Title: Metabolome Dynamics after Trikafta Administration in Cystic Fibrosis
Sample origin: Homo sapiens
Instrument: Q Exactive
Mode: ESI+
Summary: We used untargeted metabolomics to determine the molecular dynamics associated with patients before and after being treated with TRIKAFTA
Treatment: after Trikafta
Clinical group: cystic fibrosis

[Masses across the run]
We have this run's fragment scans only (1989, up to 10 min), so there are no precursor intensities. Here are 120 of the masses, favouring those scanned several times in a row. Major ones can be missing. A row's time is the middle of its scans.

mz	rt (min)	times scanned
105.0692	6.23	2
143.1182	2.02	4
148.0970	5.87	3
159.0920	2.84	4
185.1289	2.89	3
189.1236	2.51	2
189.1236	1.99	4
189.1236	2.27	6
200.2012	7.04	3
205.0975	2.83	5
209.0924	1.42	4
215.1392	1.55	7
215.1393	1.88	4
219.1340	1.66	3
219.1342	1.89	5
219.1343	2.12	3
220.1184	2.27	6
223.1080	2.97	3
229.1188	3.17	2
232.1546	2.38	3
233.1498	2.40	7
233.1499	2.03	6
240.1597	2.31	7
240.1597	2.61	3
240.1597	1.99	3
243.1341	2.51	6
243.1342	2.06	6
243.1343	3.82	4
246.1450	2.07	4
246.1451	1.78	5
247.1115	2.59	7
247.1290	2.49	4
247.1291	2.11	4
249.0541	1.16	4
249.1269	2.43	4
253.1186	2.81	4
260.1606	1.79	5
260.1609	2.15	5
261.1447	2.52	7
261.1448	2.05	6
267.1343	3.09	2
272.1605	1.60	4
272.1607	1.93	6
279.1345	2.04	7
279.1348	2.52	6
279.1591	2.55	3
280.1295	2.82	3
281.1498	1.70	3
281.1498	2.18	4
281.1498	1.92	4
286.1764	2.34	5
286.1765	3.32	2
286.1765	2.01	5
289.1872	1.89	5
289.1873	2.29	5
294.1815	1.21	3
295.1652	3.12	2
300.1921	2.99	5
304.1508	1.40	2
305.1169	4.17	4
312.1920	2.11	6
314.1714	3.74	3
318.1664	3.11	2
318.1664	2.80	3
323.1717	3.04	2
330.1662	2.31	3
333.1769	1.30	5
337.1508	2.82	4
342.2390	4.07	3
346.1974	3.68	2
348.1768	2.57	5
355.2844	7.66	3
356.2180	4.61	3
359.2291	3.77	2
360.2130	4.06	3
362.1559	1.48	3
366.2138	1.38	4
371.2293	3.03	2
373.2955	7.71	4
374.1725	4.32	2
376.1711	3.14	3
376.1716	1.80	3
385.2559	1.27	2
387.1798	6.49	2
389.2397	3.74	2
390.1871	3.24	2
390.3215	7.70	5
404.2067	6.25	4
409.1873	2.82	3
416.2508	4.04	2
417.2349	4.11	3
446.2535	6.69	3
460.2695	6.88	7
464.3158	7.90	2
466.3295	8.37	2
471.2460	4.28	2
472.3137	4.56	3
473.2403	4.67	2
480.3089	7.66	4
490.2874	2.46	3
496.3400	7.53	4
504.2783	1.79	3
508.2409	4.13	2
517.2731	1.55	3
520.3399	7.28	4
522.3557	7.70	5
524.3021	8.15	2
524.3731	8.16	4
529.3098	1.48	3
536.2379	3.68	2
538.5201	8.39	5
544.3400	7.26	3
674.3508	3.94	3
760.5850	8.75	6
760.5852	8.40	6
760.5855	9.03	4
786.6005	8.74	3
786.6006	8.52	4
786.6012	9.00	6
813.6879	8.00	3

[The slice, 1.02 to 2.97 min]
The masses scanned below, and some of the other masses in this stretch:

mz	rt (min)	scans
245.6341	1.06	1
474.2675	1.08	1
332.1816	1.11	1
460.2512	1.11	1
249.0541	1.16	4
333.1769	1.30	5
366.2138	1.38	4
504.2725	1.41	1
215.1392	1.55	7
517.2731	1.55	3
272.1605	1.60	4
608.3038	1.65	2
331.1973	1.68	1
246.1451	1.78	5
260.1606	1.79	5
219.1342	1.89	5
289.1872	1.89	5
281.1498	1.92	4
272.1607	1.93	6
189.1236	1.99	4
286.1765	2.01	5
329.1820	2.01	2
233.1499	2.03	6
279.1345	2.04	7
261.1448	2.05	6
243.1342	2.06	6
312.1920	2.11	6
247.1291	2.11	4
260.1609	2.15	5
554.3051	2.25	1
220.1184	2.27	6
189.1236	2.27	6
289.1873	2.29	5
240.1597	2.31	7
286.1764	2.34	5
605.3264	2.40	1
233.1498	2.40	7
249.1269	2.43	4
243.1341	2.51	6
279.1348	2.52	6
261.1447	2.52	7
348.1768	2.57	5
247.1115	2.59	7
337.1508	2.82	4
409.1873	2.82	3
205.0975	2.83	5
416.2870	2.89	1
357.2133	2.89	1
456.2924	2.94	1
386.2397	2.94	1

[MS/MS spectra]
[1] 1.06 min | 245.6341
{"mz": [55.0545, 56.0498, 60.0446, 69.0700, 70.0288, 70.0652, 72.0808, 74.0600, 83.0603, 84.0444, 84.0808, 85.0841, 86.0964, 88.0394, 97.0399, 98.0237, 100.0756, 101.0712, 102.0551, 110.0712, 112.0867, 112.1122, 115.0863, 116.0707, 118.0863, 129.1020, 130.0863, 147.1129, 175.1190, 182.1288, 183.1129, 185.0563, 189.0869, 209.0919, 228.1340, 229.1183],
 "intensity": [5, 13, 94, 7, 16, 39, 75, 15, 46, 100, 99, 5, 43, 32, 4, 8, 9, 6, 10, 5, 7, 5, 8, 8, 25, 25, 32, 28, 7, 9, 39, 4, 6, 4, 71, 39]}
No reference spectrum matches. Formula: undetermined.

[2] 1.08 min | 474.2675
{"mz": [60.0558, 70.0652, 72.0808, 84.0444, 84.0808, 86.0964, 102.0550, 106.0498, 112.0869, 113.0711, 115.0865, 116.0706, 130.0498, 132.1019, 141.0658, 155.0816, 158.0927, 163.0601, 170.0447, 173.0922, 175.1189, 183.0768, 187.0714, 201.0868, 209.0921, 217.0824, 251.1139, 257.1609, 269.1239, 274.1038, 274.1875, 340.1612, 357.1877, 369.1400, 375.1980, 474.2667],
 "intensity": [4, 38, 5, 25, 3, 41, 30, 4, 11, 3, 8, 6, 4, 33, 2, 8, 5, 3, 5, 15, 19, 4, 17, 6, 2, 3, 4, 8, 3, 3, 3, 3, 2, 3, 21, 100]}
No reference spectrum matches. Formula: undetermined. Fragments with one fitting formula: 173.0922 C7H13N2O3+, 158.0927 C6H12N3O2+, 155.0816 C7H11N2O2+, 141.0658 C6H9N2O2+, 132.1019 C6H14NO2+, 130.0498 C5H8NO3+, 116.0706 C5H10NO2+, 115.0865 C5H11N2O+, 113.0711 C5H9N2O+, 112.0869 C5H10N3+, 106.0498 C3H8NO3+, 102.0550 C4H8NO2+, 86.0964 C5H12N+, 84.0808 C5H10N+, 84.0444 C4H6NO+, 72.0808 C4H10N+, 70.0652 C4H8N+. Possible markers: 86.0964 (leucine or isoleucine immonium), 84.0444 (glutamate or glutamine fragment), 70.0652 (proline immonium).

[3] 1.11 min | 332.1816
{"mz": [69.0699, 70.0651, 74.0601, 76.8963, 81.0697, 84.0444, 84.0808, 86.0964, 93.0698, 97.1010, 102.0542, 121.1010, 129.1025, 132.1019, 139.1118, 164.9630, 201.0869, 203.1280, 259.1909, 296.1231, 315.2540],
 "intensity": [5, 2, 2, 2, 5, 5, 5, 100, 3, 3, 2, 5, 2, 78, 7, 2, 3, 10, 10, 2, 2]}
C14H26N3O6+; most likely C14H25N3O6 as [M+H]+. No structure assigned. A better scan would help confirm this.
Assigned peaks: 69.0699 = C5H9+ | 81.0697 = C6H9+ | 84.0444 = C4H6NO+ | 84.0808 = C5H10N+ | 86.0964 = C5H12N+ | 121.1010 = C9H13+ | 132.1019 = C6H14NO2+ | 139.1118 = C9H15O+ loss of C5H11N3O5 | 203.1280 = C10H19O4+ loss of C4H7N3O2

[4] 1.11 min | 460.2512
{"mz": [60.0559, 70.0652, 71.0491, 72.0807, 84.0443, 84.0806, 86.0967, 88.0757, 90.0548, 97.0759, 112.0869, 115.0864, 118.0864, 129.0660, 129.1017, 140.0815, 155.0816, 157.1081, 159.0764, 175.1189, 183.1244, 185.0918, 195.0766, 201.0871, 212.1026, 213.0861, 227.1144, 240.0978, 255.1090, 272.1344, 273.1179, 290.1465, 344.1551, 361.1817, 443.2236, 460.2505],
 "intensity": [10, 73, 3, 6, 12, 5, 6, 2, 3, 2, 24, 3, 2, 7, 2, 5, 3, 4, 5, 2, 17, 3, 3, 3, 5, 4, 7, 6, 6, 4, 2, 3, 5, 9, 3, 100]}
Ion formula probably C18H34N7O7+.
Assigned peaks: 70.0652 = C4H8N+ | 71.0491 = C4H7O+ | 72.0807 = C4H10N+ | 84.0443 = C4H6NO+ | 84.0806 = C5H10N+ | 86.0967 = C5H12N+ | 90.0548 = C3H8NO2+ | 112.0869 = C5H10N3+ | 115.0864 = C5H11N2O+ | 129.0660 = C5H9N2O2+ | 140.0815 = C6H10N3O+ | 157.1081 = C6H13N4O+ | 159.0764 = C6H11N2O3+ | 183.1244 = C8H15N4O+ | 195.0766 = C9H11N2O3+ | 201.0871 = C8H13N2O4+ | 212.1026 = C9H14N3O3+ | 227.1144 = C9H15N4O3+ | 240.0978 = C10H14N3O4+ | 255.1090 = C10H15N4O4+ | 272.1344 = C10H18N5O4+ loss of C8H16N2O3 | 361.1817 = C13H25N6O6+ loss of C5H9NO | 443.2236 = C18H31N6O7+ loss of NH3 | 460.2505 = precursor

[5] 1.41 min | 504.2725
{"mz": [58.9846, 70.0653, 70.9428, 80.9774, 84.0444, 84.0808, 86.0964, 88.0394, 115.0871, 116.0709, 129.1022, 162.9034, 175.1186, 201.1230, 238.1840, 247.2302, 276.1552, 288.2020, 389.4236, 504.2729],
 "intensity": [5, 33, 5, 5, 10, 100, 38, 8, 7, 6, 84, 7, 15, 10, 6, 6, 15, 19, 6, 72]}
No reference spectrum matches. Formula: undetermined. Fragments with one fitting formula: 129.1022 C6H13N2O+, 116.0709 C5H10NO2+, 115.0871 C5H11N2O+, 88.0394 C3H6NO2+, 86.0964 C5H12N+, 84.0808 C5H10N+, 84.0444 C4H6NO+, 70.0653 C4H8N+. Possible markers: 86.0964 (leucine or isoleucine immonium), 84.0808 (lysine or pipecolate immonium), 70.0653 (proline immonium).

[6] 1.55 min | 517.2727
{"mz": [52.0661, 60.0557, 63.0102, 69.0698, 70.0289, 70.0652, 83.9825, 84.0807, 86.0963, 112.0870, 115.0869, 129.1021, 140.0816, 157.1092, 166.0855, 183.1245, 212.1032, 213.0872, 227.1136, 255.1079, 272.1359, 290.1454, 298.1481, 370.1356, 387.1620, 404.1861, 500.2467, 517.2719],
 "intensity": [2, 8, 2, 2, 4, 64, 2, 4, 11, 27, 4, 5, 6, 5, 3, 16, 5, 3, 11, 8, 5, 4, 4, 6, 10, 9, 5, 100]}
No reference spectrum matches. Candidate ion formulas, none certain: C19H41N4O12+ 0.43. Fragments with one fitting formula: 140.0816 C6H10N3O+, 129.1021 C6H13N2O+, 115.0869 C5H11N2O+, 112.0870 C5H10N3+, 86.0963 C5H12N+, 84.0807 C5H10N+, 70.0652 C4H8N+, 70.0289 C3H4NO+. Possible markers: 86.0963 (leucine or isoleucine immonium), 70.0652 (proline immonium).

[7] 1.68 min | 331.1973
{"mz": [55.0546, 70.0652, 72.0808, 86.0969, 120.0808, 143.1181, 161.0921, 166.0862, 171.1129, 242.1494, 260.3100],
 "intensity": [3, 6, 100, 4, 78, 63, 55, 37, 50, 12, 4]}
Ion formula probably C14H27N4O5+.
Assigned peaks: 70.0652 = C4H8N+ | 72.0808 = C4H10N+ | 120.0808 = C8H10N+ | 143.1181 = C7H15N2O+ loss of C7H12N2O4 | 161.0921 = C6H13N2O3+ loss of C8H14N2O2 | 166.0862 = C9H12NO2+ loss of C5H15N3O3 | 171.1129 = C8H15N2O2+ loss of C6H12N2O3 | 242.1494 = C11H20N3O3+ loss of C3H7NO2

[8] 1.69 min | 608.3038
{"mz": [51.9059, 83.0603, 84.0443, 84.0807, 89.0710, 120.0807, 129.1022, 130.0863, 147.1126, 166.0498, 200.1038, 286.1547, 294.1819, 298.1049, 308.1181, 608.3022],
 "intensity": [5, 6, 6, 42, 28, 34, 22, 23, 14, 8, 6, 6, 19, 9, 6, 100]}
Likely CC(N)C(=O)NC(CCC(N)=O)C(=O)NC(CC(=O)O)C(=O)NC(Cc1ccccc1)C(=O)NC(CCCCN)C(=O)O or a close isomer (C27H41N7O9, [M+H]+). Likely class: Peptidomimetics.
Assigned peaks: 83.0603 = C4H7N2+ | 84.0443 = C4H6NO+ | 84.0807 = C5H10N+ | 89.0710 = C3H9N2O+ | 120.0807 = C8H10N+ | 129.1022 = C6H13N2O+ | 130.0863 = C6H12NO2+ | 147.1126 = C6H15N2O2+ | 166.0498 = C8H8NO3+ | 200.1038 = C8H14N3O3+ | 286.1547 = C16H20N3O2+ | 294.1819 = C15H24N3O3+ | 298.1049 = C13H12N7O2+ | 308.1181 = C21H14N3+ | 608.3022 = precursor

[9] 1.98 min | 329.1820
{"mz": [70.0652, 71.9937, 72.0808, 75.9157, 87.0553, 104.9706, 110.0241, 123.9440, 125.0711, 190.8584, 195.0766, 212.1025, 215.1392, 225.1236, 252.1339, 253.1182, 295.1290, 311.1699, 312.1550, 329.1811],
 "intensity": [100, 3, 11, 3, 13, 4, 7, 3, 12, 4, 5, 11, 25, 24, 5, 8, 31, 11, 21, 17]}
Likely Asn-Pro-Val, CC(C)C(NC(=O)C1CCCN1C(=O)C(N)CC(N)=O)C(=O)O or a close isomer (C14H24N4O5, [M+H]+).
Assigned peaks: 70.0652 = C4H8N+ | 72.0808 = C4H10N+ | 87.0553 = C3H7N2O+ | 110.0241 = C5H4NO2+ | 125.0711 = C6H9N2O+ | 195.0766 = C9H11N2O3+ loss of C5H14N2O2 | 212.1025 = C9H14N3O3+ loss of C5H11NO2 | 215.1392 = C10H19N2O3+ loss of C4H6N2O2 | 225.1236 = C11H17N2O3+ loss of C3H8N2O2 | 252.1339 = C12H18N3O3+ loss of C2H7NO2 | 253.1182 = C12H17N2O4+ loss of C2H8N2O | 312.1550 = C14H22N3O5+ loss of NH3 | 329.1811 = precursor

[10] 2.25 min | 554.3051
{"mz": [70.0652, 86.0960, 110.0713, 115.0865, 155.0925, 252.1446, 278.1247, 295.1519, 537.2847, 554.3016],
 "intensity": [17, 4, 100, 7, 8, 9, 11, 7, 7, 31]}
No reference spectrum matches. Formula: undetermined. Fragments with one fitting formula: 155.0925 C6H11N4O+, 115.0865 C5H11N2O+, 110.0713 C5H8N3+, 70.0652 C4H8N+. Possible markers: 110.0713 (histidine immonium), 70.0652 (proline immonium).

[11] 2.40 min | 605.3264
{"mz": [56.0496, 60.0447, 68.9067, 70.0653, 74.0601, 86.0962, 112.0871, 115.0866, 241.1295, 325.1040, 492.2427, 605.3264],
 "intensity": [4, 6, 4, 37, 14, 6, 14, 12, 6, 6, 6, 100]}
Ion formula probably C24H45N8O10+.
Assigned peaks: 56.0496 = C3H6N+ | 60.0447 = C2H6NO+ | 70.0653 = C4H8N+ | 74.0601 = C3H8NO+ | 86.0962 = C5H12N+ | 112.0871 = C5H10N3+ | 115.0866 = C5H11N2O+ | 241.1295 = C10H17N4O3+ | 605.3264 = precursor

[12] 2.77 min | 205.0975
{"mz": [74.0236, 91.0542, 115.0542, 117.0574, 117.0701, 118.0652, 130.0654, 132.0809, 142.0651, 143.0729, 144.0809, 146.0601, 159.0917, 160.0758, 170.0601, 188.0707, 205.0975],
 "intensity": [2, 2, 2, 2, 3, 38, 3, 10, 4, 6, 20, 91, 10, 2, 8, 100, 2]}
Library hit: Tryptophan; C11H12N2O2; [M+H]+; NC(Cc1c[nH]c2ccccc12)C(=O)O. (Organoheterocyclic compounds > Indoles and derivatives).
Assigned peaks: 74.0236 = C2H4NO2+ loss of C9H9N | 91.0542 = C7H7+ loss of C4H6N2O2 | 115.0542 = C9H7+ loss of C2H6N2O2 | 117.0701 = C9H9+ loss of C2H4N2O2 | 118.0652 = C8H8N+ (piece *c1c[nH]c2ccccc12) | 130.0654 = C9H8N+ indolylmethyl (quinolinium) | 132.0809 = C9H10N+ (piece *Cc1c[nH]c2ccccc12) | 142.0651 = C10H8N+ loss of CH5NO2 | 144.0809 = C10H10N+ loss of CH3NO2 | 146.0601 = C9H8NO+ loss of C2H5NO | 159.0917 = C10H11N2+ tryptophan immonium | 160.0758 = C10H10NO+ loss of CH3NO | 170.0601 = C11H8NO+ loss of H2O + NH3 | 188.0707 = C11H10NO2+ loss of NH3 | 205.0975 = precursor

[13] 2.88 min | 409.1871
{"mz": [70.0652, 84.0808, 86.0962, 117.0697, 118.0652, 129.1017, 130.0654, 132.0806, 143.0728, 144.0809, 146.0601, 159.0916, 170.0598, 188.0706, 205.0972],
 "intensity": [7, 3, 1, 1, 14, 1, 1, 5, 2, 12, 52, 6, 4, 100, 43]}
Elutes with scan 12, and the two masses fit one molecule, C11H12N2O2, as [M+H]+ there and [2M+H]+ here. That would make the ion C22H25N4O4+.
Assigned peaks: 70.0652 = C4H8N+ | 118.0652 = C8H8N+ | 132.0806 = C9H10N+ | 144.0809 = C10H10N+ | 146.0601 = C9H8NO+ | 159.0916 = C10H11N2+ | 188.0706 = C11H10NO2+ | 205.0972 = C11H13N2O2+

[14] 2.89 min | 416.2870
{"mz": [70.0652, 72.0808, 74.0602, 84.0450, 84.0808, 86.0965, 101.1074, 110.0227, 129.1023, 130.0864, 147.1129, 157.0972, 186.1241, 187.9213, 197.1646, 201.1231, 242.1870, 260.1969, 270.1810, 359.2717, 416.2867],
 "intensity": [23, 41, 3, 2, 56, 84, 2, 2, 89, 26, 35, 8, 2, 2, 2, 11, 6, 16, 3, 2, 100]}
C19H38N5O5+; most likely C19H37N5O5 as [M+H]+. No structure assigned. Likely class: Polypeptides.
Assigned peaks: 70.0652 = C4H8N+ | 72.0808 = C4H10N+ | 84.0808 = C5H10N+ | 86.0965 = C5H12N+ | 129.1023 = C6H13N2O+ | 130.0864 = C6H12NO2+ | 147.1129 = C6H15N2O2+ | 157.0972 = C7H13N2O2+ | 201.1231 = C9H17N2O3+ | 242.1870 = C12H24N3O2+ loss of C7H14N2O3 | 260.1969 = C12H26N3O3+ loss of C7H12N2O2 | 416.2867 = precursor

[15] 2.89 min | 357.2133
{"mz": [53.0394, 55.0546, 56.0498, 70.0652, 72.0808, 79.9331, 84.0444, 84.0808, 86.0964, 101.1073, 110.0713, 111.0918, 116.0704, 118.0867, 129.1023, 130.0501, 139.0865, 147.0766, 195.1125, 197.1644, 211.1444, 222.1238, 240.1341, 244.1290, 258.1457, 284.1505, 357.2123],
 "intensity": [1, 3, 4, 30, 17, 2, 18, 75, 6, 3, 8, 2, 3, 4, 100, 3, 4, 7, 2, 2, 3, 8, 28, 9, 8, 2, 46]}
The ion is C16H29N4O5+.
Assigned peaks: 56.0498 = C3H6N+ | 70.0652 = C4H8N+ | 72.0808 = C4H10N+ | 84.0444 = C4H6NO+ | 84.0808 = C5H10N+ | 86.0964 = C5H12N+ | 110.0713 = C5H8N3+ | 129.1023 = C6H13N2O+ | 147.0766 = C5H11N2O3+ | 222.1238 = C11H16N3O2+ loss of C5H13NO3 | 240.1341 = C11H18N3O3+ loss of C5H11NO2 | 244.1290 = C10H18N3O4+ loss of C6H11NO | 258.1457 = C11H20N3O4+ loss of C5H9NO | 357.2123 = precursor

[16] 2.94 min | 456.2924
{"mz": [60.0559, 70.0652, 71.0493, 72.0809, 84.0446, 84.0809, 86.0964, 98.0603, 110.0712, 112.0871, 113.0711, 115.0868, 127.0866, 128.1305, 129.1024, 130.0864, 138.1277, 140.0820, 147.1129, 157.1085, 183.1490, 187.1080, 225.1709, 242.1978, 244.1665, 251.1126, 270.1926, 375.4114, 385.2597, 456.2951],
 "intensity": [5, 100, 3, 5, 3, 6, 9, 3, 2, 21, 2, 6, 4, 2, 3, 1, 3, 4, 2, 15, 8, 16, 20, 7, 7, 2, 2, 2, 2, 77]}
The ion is C20H38N7O5+. Likely class: Polypeptides.
Assigned peaks: 70.0652 = C4H8N+ | 72.0809 = C4H10N+ | 84.0809 = C5H10N+ | 86.0964 = C5H12N+ | 112.0871 = C5H10N3+ | 115.0868 = C5H11N2O+ | 140.0820 = C6H10N3O+ | 157.1085 = C6H13N4O+ | 183.1490 = C10H19N2O+ | 187.1080 = C8H15N2O3+ | 225.1709 = C11H21N4O+ | 242.1978 = C11H24N5O+ | 244.1665 = C11H22N3O3+ | 456.2951 = precursor

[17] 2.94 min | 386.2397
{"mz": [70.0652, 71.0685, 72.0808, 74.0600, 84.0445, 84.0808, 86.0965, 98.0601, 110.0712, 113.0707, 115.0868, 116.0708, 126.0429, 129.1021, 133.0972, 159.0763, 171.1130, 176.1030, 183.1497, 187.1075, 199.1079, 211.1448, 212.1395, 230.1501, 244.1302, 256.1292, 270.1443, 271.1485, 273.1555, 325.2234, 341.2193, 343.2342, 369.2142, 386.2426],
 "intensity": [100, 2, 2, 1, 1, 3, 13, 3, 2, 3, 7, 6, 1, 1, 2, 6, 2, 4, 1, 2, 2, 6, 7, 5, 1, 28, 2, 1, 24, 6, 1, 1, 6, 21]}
C17H32N5O5+; most likely C17H31N5O5 as [M+H]+. No structure assigned. Likely class: Polypeptides.
Assigned peaks: 70.0652 = C4H8N+ | 86.0965 = C5H12N+ | 115.0868 = C5H11N2O+ | 116.0708 = C5H10NO2+ | 159.0763 = C6H11N2O3+ | 176.1030 = C6H14N3O3+ | 211.1448 = C11H19N2O2+ loss of C6H13N3O3 | 212.1395 = C10H18N3O2+ loss of C7H14N2O3 | 230.1501 = C10H20N3O3+ loss of C7H12N2O2 | 256.1292 = C11H18N3O4+ loss of C6H14N2O | 273.1555 = C11H21N4O4+ loss of C6H11NO | 325.2234 = C16H29N4O3+ loss of CH3NO2 | 369.2142 = C17H29N4O5+ loss of NH3 | 386.2426 = precursor
Structure candidates for C17H31N5O5 [M+H]+, most likely first: CCC(C)C(N)C(=O)N1CCCC1C(=O)NC(CCCNC(N)=O)C(=O)O (in silico): 22% | other: 78%

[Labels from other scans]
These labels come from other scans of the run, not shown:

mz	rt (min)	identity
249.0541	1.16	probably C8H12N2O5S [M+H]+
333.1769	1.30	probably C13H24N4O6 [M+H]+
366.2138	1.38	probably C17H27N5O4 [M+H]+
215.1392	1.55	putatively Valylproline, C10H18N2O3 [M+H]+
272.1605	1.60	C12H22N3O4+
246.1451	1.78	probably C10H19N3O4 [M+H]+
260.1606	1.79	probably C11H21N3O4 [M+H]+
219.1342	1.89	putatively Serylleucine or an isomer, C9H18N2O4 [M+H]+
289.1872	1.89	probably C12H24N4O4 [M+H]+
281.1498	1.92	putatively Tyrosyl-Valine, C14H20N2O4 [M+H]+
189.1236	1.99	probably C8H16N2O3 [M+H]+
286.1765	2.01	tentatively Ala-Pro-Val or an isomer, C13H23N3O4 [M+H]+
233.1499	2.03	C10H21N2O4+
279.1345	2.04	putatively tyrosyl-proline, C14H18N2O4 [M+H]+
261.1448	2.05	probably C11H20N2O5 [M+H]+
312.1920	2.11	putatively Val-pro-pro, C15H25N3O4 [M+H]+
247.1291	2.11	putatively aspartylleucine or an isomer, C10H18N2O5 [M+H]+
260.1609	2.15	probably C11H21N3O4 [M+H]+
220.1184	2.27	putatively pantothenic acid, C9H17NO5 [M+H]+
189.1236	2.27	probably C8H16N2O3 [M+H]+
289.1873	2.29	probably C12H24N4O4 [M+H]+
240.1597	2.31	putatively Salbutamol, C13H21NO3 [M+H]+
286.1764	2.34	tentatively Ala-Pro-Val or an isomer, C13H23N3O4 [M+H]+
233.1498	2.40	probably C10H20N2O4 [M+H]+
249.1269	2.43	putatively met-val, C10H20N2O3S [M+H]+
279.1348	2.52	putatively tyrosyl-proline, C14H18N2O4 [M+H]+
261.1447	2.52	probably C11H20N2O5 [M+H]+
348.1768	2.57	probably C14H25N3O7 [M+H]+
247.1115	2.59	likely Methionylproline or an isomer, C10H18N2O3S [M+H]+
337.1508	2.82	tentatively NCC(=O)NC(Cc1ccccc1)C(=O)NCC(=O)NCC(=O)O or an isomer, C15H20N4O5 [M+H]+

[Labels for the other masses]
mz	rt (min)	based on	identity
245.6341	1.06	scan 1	unassigned
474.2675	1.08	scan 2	unassigned
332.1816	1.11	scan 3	probably C14H25N3O6 [M+H]+
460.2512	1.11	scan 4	tentatively C18H34N7O7+
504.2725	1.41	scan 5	unassigned
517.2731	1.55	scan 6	unassigned
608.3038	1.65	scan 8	likely CC(N)C(=O)NC(CCC(N)=O)C(=O)NC(CC(=O)O)C(=O)NC(Cc1ccccc1)C(=O)NC(CCCCN)C(=O)O or an isomer, C27H41N7O9 [M+H]+
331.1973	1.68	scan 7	tentatively C14H27N4O5+
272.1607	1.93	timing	probably [M+H-NH3]+ of the molecule that gives 289.1872 (C12H24N4O4)
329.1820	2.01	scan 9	likely Asn-Pro-Val or an isomer, C14H24N4O5 [M+H]+
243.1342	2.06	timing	probably [M+H-H2O]+ of the molecule that gives 261.1448 (C11H20N2O5)
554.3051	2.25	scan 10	unassigned
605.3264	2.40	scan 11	tentatively C24H45N8O10+
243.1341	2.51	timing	probably [M+H-H2O]+ of the molecule that gives 261.1447 (C11H20N2O5)
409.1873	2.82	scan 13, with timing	probably [2M+H]+ of the molecule that gives 205.0975 (putatively Tryptophan)
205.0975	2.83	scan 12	putatively Tryptophan, C11H12N2O2 [M+H]+
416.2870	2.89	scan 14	probably C19H37N5O5 [M+H]+
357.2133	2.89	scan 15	C16H29N4O5+
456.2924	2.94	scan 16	C20H38N7O5+
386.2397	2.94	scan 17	probably C17H31N5O5 [M+H]+

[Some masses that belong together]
- At 1.89 min, 2 masses probably come from one molecule, C12H24N4O4: 289.1872 [M+H]+ and 272.1607 [M+H-NH3]+.
- At 2.05 min, 2 masses probably come from one molecule, C11H20N2O5: 261.1448 [M+H]+ and 243.1342 [M+H-H2O]+.
- At 2.52 min, 2 masses probably come from one molecule, C11H20N2O5: 261.1447 [M+H]+ and 243.1341 [M+H-H2O]+.
- At 2.83 min, 2 masses probably come from one molecule, putatively Tryptophan (C11H12N2O2): 205.0975 [M+H]+ and 409.1873 [2M+H]+.